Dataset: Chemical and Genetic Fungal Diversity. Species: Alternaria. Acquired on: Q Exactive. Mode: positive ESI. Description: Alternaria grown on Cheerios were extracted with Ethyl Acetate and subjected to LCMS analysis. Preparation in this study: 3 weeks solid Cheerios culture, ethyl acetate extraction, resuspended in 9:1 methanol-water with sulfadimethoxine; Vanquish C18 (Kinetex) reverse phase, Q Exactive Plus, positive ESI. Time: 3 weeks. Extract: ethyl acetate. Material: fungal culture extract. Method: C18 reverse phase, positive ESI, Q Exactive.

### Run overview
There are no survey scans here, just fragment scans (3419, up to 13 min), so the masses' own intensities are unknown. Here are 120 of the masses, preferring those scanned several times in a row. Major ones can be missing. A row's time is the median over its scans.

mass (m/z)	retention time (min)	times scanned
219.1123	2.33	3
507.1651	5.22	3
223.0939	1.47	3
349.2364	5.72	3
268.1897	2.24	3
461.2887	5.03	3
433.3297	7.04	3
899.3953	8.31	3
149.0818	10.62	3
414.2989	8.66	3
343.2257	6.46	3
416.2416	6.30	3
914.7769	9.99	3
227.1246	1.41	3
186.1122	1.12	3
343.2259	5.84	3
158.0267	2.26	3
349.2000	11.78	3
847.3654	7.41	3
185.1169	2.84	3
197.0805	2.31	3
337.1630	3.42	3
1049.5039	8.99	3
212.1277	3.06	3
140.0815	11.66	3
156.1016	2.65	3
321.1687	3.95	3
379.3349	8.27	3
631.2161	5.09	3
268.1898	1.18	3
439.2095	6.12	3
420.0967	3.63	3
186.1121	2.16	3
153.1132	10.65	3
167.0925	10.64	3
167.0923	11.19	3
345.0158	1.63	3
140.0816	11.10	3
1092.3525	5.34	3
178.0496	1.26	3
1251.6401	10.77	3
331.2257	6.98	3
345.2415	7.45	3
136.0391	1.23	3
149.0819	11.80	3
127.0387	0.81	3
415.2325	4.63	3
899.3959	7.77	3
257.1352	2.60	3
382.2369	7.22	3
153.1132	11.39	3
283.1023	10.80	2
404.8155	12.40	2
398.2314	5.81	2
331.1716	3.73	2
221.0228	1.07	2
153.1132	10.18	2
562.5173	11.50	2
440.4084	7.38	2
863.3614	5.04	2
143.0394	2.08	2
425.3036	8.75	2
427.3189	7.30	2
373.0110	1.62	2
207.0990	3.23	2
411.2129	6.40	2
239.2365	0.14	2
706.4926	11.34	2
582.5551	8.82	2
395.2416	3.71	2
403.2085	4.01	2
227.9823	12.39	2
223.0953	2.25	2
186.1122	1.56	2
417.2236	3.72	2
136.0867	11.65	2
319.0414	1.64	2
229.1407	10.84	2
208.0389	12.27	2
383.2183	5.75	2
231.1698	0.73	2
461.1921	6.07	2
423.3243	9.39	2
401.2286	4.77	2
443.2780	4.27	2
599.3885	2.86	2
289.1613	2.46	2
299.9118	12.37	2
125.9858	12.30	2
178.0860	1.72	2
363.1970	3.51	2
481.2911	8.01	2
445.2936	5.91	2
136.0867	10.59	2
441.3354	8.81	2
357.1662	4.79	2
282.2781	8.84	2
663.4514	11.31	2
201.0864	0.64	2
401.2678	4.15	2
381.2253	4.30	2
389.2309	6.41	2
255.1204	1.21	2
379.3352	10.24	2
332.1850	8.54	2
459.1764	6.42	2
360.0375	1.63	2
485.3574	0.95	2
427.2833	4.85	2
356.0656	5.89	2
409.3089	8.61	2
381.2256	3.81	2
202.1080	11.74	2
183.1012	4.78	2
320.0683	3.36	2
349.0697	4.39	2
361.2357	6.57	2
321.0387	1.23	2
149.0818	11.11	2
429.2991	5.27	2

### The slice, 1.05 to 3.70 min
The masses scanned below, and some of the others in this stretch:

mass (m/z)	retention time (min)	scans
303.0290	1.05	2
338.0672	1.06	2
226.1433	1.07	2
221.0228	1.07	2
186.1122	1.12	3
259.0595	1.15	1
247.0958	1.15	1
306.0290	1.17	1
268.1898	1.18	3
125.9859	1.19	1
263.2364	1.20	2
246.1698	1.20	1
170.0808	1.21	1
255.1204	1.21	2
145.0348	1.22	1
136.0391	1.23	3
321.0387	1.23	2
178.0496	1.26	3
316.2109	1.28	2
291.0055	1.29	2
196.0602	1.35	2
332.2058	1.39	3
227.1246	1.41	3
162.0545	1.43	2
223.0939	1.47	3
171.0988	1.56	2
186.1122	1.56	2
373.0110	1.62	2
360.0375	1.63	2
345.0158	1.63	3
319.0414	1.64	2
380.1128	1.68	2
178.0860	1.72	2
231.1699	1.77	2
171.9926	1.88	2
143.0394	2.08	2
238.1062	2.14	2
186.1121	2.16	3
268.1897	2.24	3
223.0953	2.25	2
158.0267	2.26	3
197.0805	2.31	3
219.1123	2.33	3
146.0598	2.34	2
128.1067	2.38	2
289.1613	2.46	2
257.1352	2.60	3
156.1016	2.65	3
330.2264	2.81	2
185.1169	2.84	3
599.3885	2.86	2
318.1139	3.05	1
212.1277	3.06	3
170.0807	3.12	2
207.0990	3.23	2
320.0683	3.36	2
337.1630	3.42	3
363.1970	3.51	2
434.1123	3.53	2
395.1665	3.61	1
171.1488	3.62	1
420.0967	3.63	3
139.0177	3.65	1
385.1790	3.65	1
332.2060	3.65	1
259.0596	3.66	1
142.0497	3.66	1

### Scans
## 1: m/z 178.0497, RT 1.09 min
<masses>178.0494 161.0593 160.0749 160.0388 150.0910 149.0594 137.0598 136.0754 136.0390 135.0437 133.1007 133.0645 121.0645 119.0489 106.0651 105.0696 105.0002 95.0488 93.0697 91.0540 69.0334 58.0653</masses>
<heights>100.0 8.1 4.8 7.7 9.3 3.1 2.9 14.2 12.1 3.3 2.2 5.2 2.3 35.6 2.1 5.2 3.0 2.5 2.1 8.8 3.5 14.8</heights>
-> C9H8NO3+; most likely C9H7NO3 as [M+H]+. No structure assigned. This scan alone may not settle the call.
Peak assignments:
m/z 69.0334 C4H5O+ loss of C5H3NO2
m/z 91.0540 C7H7+ loss of C2HNO3
m/z 95.0488 C6H7O+ loss of C3HNO2
m/z 106.0651 C7H8N+ loss of C2O3
m/z 119.0489 C8H7O+ loss of CHNO2
m/z 135.0437 C8H7O2+ loss of HNCO
m/z 136.0390 C7H6NO2+ loss of C2H2O
m/z 160.0388 C9H6NO2+ loss of H2O
m/z 178.0494 precursor

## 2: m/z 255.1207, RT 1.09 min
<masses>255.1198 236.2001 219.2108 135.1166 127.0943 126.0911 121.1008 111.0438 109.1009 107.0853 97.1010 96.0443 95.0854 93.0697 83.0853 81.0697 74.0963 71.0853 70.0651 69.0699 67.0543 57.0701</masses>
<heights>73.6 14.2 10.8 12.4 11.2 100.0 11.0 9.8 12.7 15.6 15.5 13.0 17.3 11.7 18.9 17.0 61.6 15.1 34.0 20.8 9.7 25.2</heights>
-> Small ions: 135.1166 C10H15+, 126.0911 C7H12NO+, 121.1008 C9H13+, 111.0438 C6H7O2+, 109.1009 C8H13+, 107.0853 C8H11+, 97.1010 C7H13+, 96.0443 C5H6NO+, 95.0854 C7H11+, 93.0697 C7H9+, 83.0853 C6H11+, 81.0697 C6H9+, 74.0963 C4H12N+, 71.0853 C5H11+, 70.0651 C4H8N+, 69.0699 C5H9+, 67.0543 C5H7+, 57.0701 C4H9+. No confident formula. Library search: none.

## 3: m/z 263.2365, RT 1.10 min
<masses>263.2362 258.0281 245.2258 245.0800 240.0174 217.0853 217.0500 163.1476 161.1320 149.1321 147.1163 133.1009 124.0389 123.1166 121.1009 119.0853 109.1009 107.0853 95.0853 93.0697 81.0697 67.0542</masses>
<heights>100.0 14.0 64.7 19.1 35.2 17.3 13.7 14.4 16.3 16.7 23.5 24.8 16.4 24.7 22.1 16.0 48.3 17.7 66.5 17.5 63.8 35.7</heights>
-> Precursor loses H2O to 245.2258. Small ions: 163.1476 C12H19+, 161.1320 C12H17+, 149.1321 C11H17+, 147.1163 C11H15+, 133.1009 C10H13+, 123.1166 C9H15+, 121.1009 C9H13+, 119.0853 C9H11+, 109.1009 C8H13+, 107.0853 C8H11+, 95.0853 C7H11+, 93.0697 C7H9+, 81.0697 C6H9+, 67.0542 C5H7+. No confident formula. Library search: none.

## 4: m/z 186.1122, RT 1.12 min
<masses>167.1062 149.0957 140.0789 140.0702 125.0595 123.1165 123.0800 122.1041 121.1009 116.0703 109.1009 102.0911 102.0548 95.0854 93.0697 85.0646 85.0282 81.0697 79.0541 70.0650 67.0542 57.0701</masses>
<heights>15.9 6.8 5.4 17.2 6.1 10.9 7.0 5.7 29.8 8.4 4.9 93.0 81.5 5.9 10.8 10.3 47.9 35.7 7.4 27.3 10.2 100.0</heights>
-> C9H16NO3+; most likely C9H15NO3 as [M+H]+. No structure assigned.
Structure candidates for C9H15NO3 [M+H]+, most likely first:
CC(=O)CC(=O)NC(=O)CC(C)C (in silico), p=0.07
2-methyl-N-(3-oxobutanoyl)butanamide, CCC(C)C(=O)NC(=O)CC(C)=O, p=0.06
N-(3-oxobutanoyl)pentanamide, CCCCC(=O)NC(=O)CC(C)=O, p=0.04
none of these, p=0.83
Peak assignments:
m/z 57.0701 C4H9+ loss of C5H7NO3
m/z 67.0542 C5H7+ loss of C4H9NO3
m/z 70.0650 C4H8N+ loss of C5H8O3
m/z 79.0541 C6H7+ loss of C3H9NO3
m/z 81.0697 C6H9+ loss of C3H7NO3
m/z 85.0282 C4H5O2+ loss of C5H11NO
m/z 85.0646 C5H9O+ loss of C4H7NO2
m/z 93.0697 C7H9+ loss of C2H7NO3
m/z 95.0854 C7H11+ loss of C2H5NO3
m/z 102.0548 C4H8NO2+ loss of C5H8O
m/z 102.0911 C5H12NO+ loss of C4H4O2
m/z 109.1009 C8H13+ loss of CH3NO3
m/z 116.0703 C5H10NO2+ loss of C4H6O
m/z 123.0800 C8H11O+ loss of CH5NO2
m/z 125.0595 C7H9O2+ loss of C2H7NO
m/z 140.0702 C7H10NO2+ loss of C2H6O

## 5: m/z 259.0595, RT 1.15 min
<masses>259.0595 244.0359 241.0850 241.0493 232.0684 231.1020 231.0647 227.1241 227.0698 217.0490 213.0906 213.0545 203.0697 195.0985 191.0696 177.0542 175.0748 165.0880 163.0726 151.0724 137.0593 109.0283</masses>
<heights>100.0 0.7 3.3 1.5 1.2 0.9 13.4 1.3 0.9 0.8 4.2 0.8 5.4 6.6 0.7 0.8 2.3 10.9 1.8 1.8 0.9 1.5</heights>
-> Tentative composition C14H11O5+.

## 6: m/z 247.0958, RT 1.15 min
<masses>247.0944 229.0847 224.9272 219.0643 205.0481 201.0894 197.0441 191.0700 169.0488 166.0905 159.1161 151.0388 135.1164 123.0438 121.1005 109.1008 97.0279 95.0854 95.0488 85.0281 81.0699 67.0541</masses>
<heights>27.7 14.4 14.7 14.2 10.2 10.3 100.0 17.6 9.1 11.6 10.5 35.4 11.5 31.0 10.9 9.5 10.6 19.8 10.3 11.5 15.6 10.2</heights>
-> Ion formula C14H15O4+; adduct and structure open.
Peak assignments:
m/z 67.0541 C5H7+ loss of C9H8O4
m/z 81.0699 C6H9+ loss of C8H6O4
m/z 85.0281 C4H5O2+ loss of C10H10O2
m/z 95.0488 C6H7O+ loss of C8H8O3
m/z 95.0854 C7H11+ loss of C7H4O4
m/z 97.0279 C5H5O2+ loss of C9H10O2
m/z 123.0438 C7H7O2+ loss of C7H8O2
m/z 151.0388 C8H7O3+ loss of C6H8O
m/z 159.1161 C12H15+ loss of C2O4
m/z 169.0488 C8H9O4+ loss of C6H6
m/z 191.0700 C11H11O3+ loss of C3H4O
m/z 205.0481 C11H9O4+ loss of C3H6
m/z 219.0643 C12H11O4+ loss of C2H4
m/z 229.0847 C14H13O3+ loss of H2O
m/z 247.0944 precursor

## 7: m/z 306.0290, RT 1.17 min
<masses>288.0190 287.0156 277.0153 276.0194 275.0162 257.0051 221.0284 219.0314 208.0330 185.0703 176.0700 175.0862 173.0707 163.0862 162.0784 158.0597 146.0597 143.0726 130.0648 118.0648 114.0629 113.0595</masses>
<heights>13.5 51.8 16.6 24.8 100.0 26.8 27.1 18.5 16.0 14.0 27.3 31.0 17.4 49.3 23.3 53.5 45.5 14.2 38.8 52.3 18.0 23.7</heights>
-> Small ions: 130.0648 C9H8N+, 118.0648 C8H8N+, 113.0595 C6H9O2+. No confident formula. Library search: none.

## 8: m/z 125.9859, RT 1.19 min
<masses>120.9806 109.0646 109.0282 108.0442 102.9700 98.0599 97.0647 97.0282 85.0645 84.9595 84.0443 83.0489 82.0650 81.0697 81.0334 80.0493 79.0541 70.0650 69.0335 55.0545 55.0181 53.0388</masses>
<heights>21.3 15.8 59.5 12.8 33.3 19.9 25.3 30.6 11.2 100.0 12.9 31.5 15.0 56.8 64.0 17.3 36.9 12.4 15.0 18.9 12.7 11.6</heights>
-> No confident formula. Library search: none.

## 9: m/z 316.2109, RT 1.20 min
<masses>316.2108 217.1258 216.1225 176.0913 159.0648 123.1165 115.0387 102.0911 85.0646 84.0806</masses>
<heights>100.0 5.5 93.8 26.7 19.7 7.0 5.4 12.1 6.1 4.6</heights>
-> Tentatively COC(=O)CCC(=O)OCCN1C(C)(C)CC(O)CC1(C)C (C16H29NO5, [M+H]+).
Structure candidates for C16H29NO5 [M+H]+, most likely first:
COC(=O)CCC(=O)OCCN1C(C)(C)CC(O)CC1(C)C, p=0.66
C=C(CC(=O)OC)OOCCN1C(C)(C)CC(O)CC1(C)C, p=0.06
COC(=O)CCC(=O)OCCN1C(C)(C)CCC(O)C1(C)C, p=0.03
none of these, p=0.25
Peak assignments:
m/z 84.0806 C5H10N+
m/z 85.0646 C5H9O+
m/z 102.0911 C5H12NO+
m/z 115.0387 C5H7O3+
m/z 123.1165 C9H15+ loss of C7H15NO5
m/z 159.0648 C7H11O4+ loss of C9H19NO
m/z 176.0913 C7H14NO4+ loss of C9H16O
m/z 216.1225 C10H18NO4+ loss of C6H12O
m/z 316.2108 precursor

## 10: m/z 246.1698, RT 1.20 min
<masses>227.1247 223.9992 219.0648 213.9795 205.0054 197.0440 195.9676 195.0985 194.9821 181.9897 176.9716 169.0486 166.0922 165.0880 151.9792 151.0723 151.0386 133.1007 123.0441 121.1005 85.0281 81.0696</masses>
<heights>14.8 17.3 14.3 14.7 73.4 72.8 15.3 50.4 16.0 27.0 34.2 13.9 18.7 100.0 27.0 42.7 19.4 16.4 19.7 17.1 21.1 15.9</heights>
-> Tentative composition C12H24NO4+. This scan alone may not settle the call. Much of the strong signal is not assigned to this ion.

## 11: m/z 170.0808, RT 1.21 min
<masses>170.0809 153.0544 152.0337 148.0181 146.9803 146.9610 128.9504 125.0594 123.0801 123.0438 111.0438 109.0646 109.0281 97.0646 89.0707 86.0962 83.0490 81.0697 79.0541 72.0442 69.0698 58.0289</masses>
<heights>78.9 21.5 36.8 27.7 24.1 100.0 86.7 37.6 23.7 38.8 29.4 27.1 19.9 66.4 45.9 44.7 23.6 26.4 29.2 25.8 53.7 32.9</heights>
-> Ion formula C8H12NO3+; adduct and structure open.
Peak assignments:
m/z 58.0289 C2H4NO+ loss of C6H8O2
m/z 69.0698 C5H9+ loss of C3H3NO3
m/z 72.0442 C3H6NO+ loss of C5H6O2
m/z 79.0541 C6H7+ loss of C2H5NO3
m/z 81.0697 C6H9+ loss of C2H3NO3
m/z 83.0490 C5H7O+ loss of C3H5NO2
m/z 86.0962 C5H12N+ loss of C3O3
m/z 97.0646 C6H9O+ loss of C2H3NO2
m/z 109.0281 C6H5O2+ loss of C2H7NO
m/z 109.0646 C7H9O+ loss of CH3NO2
m/z 111.0438 C6H7O2+ loss of C2H5NO
m/z 123.0438 C7H7O2+ loss of CH5NO
m/z 125.0594 C7H9O2+ loss of CH3NO
m/z 153.0544 C8H9O3+ loss of NH3
m/z 170.0809 precursor

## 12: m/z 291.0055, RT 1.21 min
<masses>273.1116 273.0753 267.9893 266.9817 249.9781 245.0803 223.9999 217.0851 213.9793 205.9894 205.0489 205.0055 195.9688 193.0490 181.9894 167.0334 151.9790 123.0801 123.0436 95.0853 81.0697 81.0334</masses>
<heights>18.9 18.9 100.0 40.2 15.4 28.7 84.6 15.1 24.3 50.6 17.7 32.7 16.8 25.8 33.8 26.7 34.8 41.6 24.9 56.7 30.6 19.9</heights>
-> Likely iron adduct ion: FeC11H11N2O4+. This scan alone may not settle the call.

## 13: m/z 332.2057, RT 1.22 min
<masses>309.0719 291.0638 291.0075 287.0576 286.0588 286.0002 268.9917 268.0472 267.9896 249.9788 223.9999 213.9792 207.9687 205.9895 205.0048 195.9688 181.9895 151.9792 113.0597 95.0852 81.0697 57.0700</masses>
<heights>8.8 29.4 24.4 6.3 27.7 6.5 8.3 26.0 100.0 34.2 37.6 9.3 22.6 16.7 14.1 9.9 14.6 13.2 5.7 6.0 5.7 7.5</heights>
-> Tentative composition C16H30NO6+. This scan alone may not settle the call. Much of the strong signal is not assigned to this ion.

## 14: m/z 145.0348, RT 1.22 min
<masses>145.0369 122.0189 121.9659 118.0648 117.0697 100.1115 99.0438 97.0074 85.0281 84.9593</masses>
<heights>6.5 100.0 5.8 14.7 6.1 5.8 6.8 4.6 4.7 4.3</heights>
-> Small ions: 99.0438 C5H7O2+. No confident formula. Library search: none.

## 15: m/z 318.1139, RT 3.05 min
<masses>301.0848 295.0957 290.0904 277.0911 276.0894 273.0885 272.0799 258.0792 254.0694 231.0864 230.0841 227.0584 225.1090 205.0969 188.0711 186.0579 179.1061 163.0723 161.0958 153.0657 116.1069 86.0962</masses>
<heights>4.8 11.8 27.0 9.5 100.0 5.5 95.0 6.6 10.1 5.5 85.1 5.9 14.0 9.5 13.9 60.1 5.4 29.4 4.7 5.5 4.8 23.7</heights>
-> Likely calcium adduct ion: CaC16H22O4+.

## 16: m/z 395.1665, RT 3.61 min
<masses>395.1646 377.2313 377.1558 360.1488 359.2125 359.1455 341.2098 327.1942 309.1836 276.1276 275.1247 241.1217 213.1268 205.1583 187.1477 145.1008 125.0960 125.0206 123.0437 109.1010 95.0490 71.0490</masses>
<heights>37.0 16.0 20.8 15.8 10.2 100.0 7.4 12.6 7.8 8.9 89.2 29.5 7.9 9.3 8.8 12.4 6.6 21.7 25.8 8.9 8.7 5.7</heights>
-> C18H28NaO8+; most likely C18H28O8 as [M+Na]+. No structure assigned.
Peak assignments:
m/z 71.0490 C4H7O+
m/z 95.0490 C6H7O+
m/z 109.1010 C8H13+
m/z 123.0437 C7H7O2+
m/z 125.0206 C4H6NaO3+
m/z 125.0960 C8H13O+
m/z 145.1008 C11H13+
m/z 187.1477 C14H19+
m/z 205.1583 C14H21O+ loss of C4H7NaO7
m/z 213.1268 C15H17O+
m/z 241.1217 C16H17O2+
m/z 275.1247 C14H20NaO4+ loss of C4H8O4
m/z 377.1558 C18H26NaO7+ loss of H2O
m/z 395.1646 precursor

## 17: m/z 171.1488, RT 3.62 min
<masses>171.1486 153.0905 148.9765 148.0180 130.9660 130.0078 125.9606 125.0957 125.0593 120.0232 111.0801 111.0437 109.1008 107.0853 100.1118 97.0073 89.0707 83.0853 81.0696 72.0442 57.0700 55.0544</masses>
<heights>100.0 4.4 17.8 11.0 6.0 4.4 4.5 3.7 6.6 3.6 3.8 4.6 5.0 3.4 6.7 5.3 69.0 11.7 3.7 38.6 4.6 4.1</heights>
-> Tentatively 3-Cyclohexyl-1,1-dimethylurea, CN(C)C(=O)NC1CCCCC1 (C9H18N2O, [M+H]+).
Structure candidates for C9H18N2O [M+H]+, most likely first:
3-Cyclohexyl-1,1-dimethylurea, CN(C)C(=O)NC1CCCCC1, p=0.52
none of these, p=0.48
Peak assignments:
m/z 55.0544 C4H7+ loss of C5H12N2O
m/z 57.0700 C4H9+ loss of C5H10N2O
m/z 72.0442 C3H6NO+ loss of C6H13N
m/z 81.0696 C6H9+ loss of C3H10N2O
m/z 83.0853 C6H11+ loss of C3H8N2O
m/z 89.0707 C3H9N2O+ loss of C6H10
m/z 100.1118 C6H14N+ loss of C3H5NO
m/z 107.0853 C8H11+
m/z 109.1008 C8H13+ loss of CH6N2O
m/z 111.0801 C7H11O+ loss of C2H8N2
m/z 125.0957 C8H13O+ loss of CH6N2
m/z 171.1486 precursor

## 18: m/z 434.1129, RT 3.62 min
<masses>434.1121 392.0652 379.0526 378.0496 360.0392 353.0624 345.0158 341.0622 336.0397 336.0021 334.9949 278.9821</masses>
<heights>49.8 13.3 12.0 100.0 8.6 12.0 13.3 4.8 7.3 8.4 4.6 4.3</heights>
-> Precursor loses C3H6 to 392.0652, C4H8 to 378.0496. No confident formula. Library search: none.

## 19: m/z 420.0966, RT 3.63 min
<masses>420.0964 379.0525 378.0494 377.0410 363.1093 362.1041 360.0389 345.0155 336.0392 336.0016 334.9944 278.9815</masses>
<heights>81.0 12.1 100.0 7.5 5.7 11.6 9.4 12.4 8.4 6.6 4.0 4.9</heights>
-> Likely iron adduct ion: FeC18H24N2O6+.

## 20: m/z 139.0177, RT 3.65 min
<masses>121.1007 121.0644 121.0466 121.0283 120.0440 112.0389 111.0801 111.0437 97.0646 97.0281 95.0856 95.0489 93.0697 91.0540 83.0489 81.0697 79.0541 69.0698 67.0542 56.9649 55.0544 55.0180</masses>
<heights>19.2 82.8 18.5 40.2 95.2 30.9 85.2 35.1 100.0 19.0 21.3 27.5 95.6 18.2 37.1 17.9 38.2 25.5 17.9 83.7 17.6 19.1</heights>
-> Small ions: 55.0544 C4H7+. No confident formula. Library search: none.

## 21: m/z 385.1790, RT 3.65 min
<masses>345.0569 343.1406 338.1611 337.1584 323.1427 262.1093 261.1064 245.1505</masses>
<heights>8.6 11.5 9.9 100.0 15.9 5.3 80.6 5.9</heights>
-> Tentative composition C13H26N6NaO6+.
Structure candidates for C13H26N6O6 [M+Na]+, most likely first:
COCN(COC)c1nc(N(CO)CO)nc(N(COC)COC)n1, p=0.32
COCN(CO)c1nc(N(CO)COC)nc(N(COC)COC)n1, p=0.12
none of these, p=0.56
Peak assignments:
m/z 245.1505 C12H17N6+
m/z 261.1064 C8H15N5O5+•
m/z 323.1427 C11H20N6NaO4+ loss of C2H6O2
m/z 337.1584 C12H22N6NaO4+ loss of CH4O2

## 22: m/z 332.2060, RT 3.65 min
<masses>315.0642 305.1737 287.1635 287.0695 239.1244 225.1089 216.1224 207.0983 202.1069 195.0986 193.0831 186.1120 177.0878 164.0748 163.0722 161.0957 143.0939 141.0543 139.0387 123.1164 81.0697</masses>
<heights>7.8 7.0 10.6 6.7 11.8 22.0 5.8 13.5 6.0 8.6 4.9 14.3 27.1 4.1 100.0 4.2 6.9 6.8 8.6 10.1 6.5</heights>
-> Tentative composition C16H30NO6+. This ion alone may not settle the call. Much of the strong signal is not assigned to this ion.

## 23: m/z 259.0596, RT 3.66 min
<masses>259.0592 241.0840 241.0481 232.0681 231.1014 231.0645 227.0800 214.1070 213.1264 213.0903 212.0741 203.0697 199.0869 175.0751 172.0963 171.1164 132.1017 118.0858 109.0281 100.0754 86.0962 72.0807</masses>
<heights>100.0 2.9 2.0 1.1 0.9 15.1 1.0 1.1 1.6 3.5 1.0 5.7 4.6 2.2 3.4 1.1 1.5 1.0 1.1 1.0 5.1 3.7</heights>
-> Precursor loses H2O to 241.0481, CO to 231.0645. Small ions: 118.0858 C5H12NO2+, 109.0281 C6H5O2+, 100.0754 C5H10NO+, 72.0807 C4H10N+. No confident formula. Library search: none.

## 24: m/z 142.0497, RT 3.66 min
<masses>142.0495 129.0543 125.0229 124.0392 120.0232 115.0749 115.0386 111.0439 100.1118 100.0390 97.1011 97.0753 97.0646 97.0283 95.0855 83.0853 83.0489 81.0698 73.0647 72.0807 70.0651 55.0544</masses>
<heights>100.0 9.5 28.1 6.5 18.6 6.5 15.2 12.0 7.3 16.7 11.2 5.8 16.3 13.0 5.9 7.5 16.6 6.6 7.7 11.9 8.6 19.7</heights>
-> Ion formula C6H8NO3+; adduct and structure open.

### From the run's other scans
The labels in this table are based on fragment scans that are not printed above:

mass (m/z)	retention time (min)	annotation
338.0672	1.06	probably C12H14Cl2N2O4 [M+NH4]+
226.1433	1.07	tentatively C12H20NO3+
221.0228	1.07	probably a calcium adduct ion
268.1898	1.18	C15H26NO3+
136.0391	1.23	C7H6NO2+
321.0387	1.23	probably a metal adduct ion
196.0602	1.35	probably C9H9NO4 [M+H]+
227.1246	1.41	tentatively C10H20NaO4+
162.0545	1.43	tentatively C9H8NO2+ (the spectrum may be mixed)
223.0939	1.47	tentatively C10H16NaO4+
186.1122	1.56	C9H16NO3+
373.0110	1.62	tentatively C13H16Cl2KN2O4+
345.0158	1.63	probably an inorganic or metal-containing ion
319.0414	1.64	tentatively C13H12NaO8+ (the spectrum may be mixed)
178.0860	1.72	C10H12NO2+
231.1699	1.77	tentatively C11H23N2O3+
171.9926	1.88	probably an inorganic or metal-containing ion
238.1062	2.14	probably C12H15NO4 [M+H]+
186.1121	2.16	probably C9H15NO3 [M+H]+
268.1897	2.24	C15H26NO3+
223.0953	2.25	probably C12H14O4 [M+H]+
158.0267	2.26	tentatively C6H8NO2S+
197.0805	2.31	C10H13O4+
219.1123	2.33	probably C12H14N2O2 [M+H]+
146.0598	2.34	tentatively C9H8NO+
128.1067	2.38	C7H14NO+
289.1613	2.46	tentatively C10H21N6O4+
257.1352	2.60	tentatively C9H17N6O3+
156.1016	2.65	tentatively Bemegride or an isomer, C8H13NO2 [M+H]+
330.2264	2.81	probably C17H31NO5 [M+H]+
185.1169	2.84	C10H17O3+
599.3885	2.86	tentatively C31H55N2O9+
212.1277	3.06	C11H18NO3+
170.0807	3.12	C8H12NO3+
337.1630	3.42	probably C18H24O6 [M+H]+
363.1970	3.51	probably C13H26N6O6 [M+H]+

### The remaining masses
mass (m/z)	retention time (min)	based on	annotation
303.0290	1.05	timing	probably [M+H-H2O]+ of the molecule that gives 338.0672 (C12H14Cl2N2O4)
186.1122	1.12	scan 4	probably C9H15NO3 [M+H]+
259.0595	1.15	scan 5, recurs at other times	tentatively C14H11O5+ (perhaps background, or a peak's tail)
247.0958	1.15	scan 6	C14H15O4+
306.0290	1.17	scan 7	not assigned
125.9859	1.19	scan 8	not assigned
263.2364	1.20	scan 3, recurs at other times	not assigned (perhaps background, or a peak's tail)
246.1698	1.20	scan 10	tentatively C12H24NO4+ (the spectrum may be mixed)
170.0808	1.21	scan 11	C8H12NO3+
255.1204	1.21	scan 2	not assigned
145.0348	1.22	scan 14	not assigned
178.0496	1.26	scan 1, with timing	probably [M+H-H2O]+ of the molecule that gives 196.0602 (C9H9NO4)
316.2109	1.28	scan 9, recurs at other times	tentatively COC(=O)CCC(=O)OCCN1C(C)(C)CC(O)CC1(C)C, C16H29NO5 [M+H]+, usually a lab contaminant (perhaps background, or a peak's tail)
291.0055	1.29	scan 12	probably an iron adduct ion
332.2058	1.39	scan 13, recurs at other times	tentatively C16H30NO6+ (the spectrum may be mixed) (perhaps background, or a peak's tail)
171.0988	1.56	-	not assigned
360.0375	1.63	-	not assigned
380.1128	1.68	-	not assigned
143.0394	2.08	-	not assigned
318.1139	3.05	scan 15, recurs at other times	probably a calcium adduct ion (perhaps background, or a peak's tail)
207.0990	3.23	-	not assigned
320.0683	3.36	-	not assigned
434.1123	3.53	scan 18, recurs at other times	not assigned (perhaps background, or a peak's tail)
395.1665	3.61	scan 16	probably C18H28O8 [M+Na]+
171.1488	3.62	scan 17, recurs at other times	tentatively 3-Cyclohexyl-1,1-dimethylurea, C9H18N2O [M+H]+ (perhaps background, or a peak's tail)
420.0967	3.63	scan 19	probably an iron adduct ion
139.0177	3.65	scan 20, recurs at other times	not assigned (perhaps background, or a peak's tail)
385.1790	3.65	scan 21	tentatively C13H26N6NaO6+
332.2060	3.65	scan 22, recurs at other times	tentatively C16H30NO6+ (the spectrum may be mixed) (perhaps background, or a peak's tail)
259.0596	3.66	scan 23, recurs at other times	not assigned (perhaps background, or a peak's tail)
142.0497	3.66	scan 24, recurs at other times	probably C6H8NO3+ (perhaps background, or a peak's tail)

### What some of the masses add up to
- At 1.06 min, 2 masses probably come from one molecule, C12H14Cl2N2O4: 338.0672 [M+NH4]+ and 303.0290 [M+H-H2O]+.
- At 1.35 min, 2 masses probably come from one molecule, C9H9NO4: 196.0602 [M+H]+ and 178.0496 [M+H-H2O]+.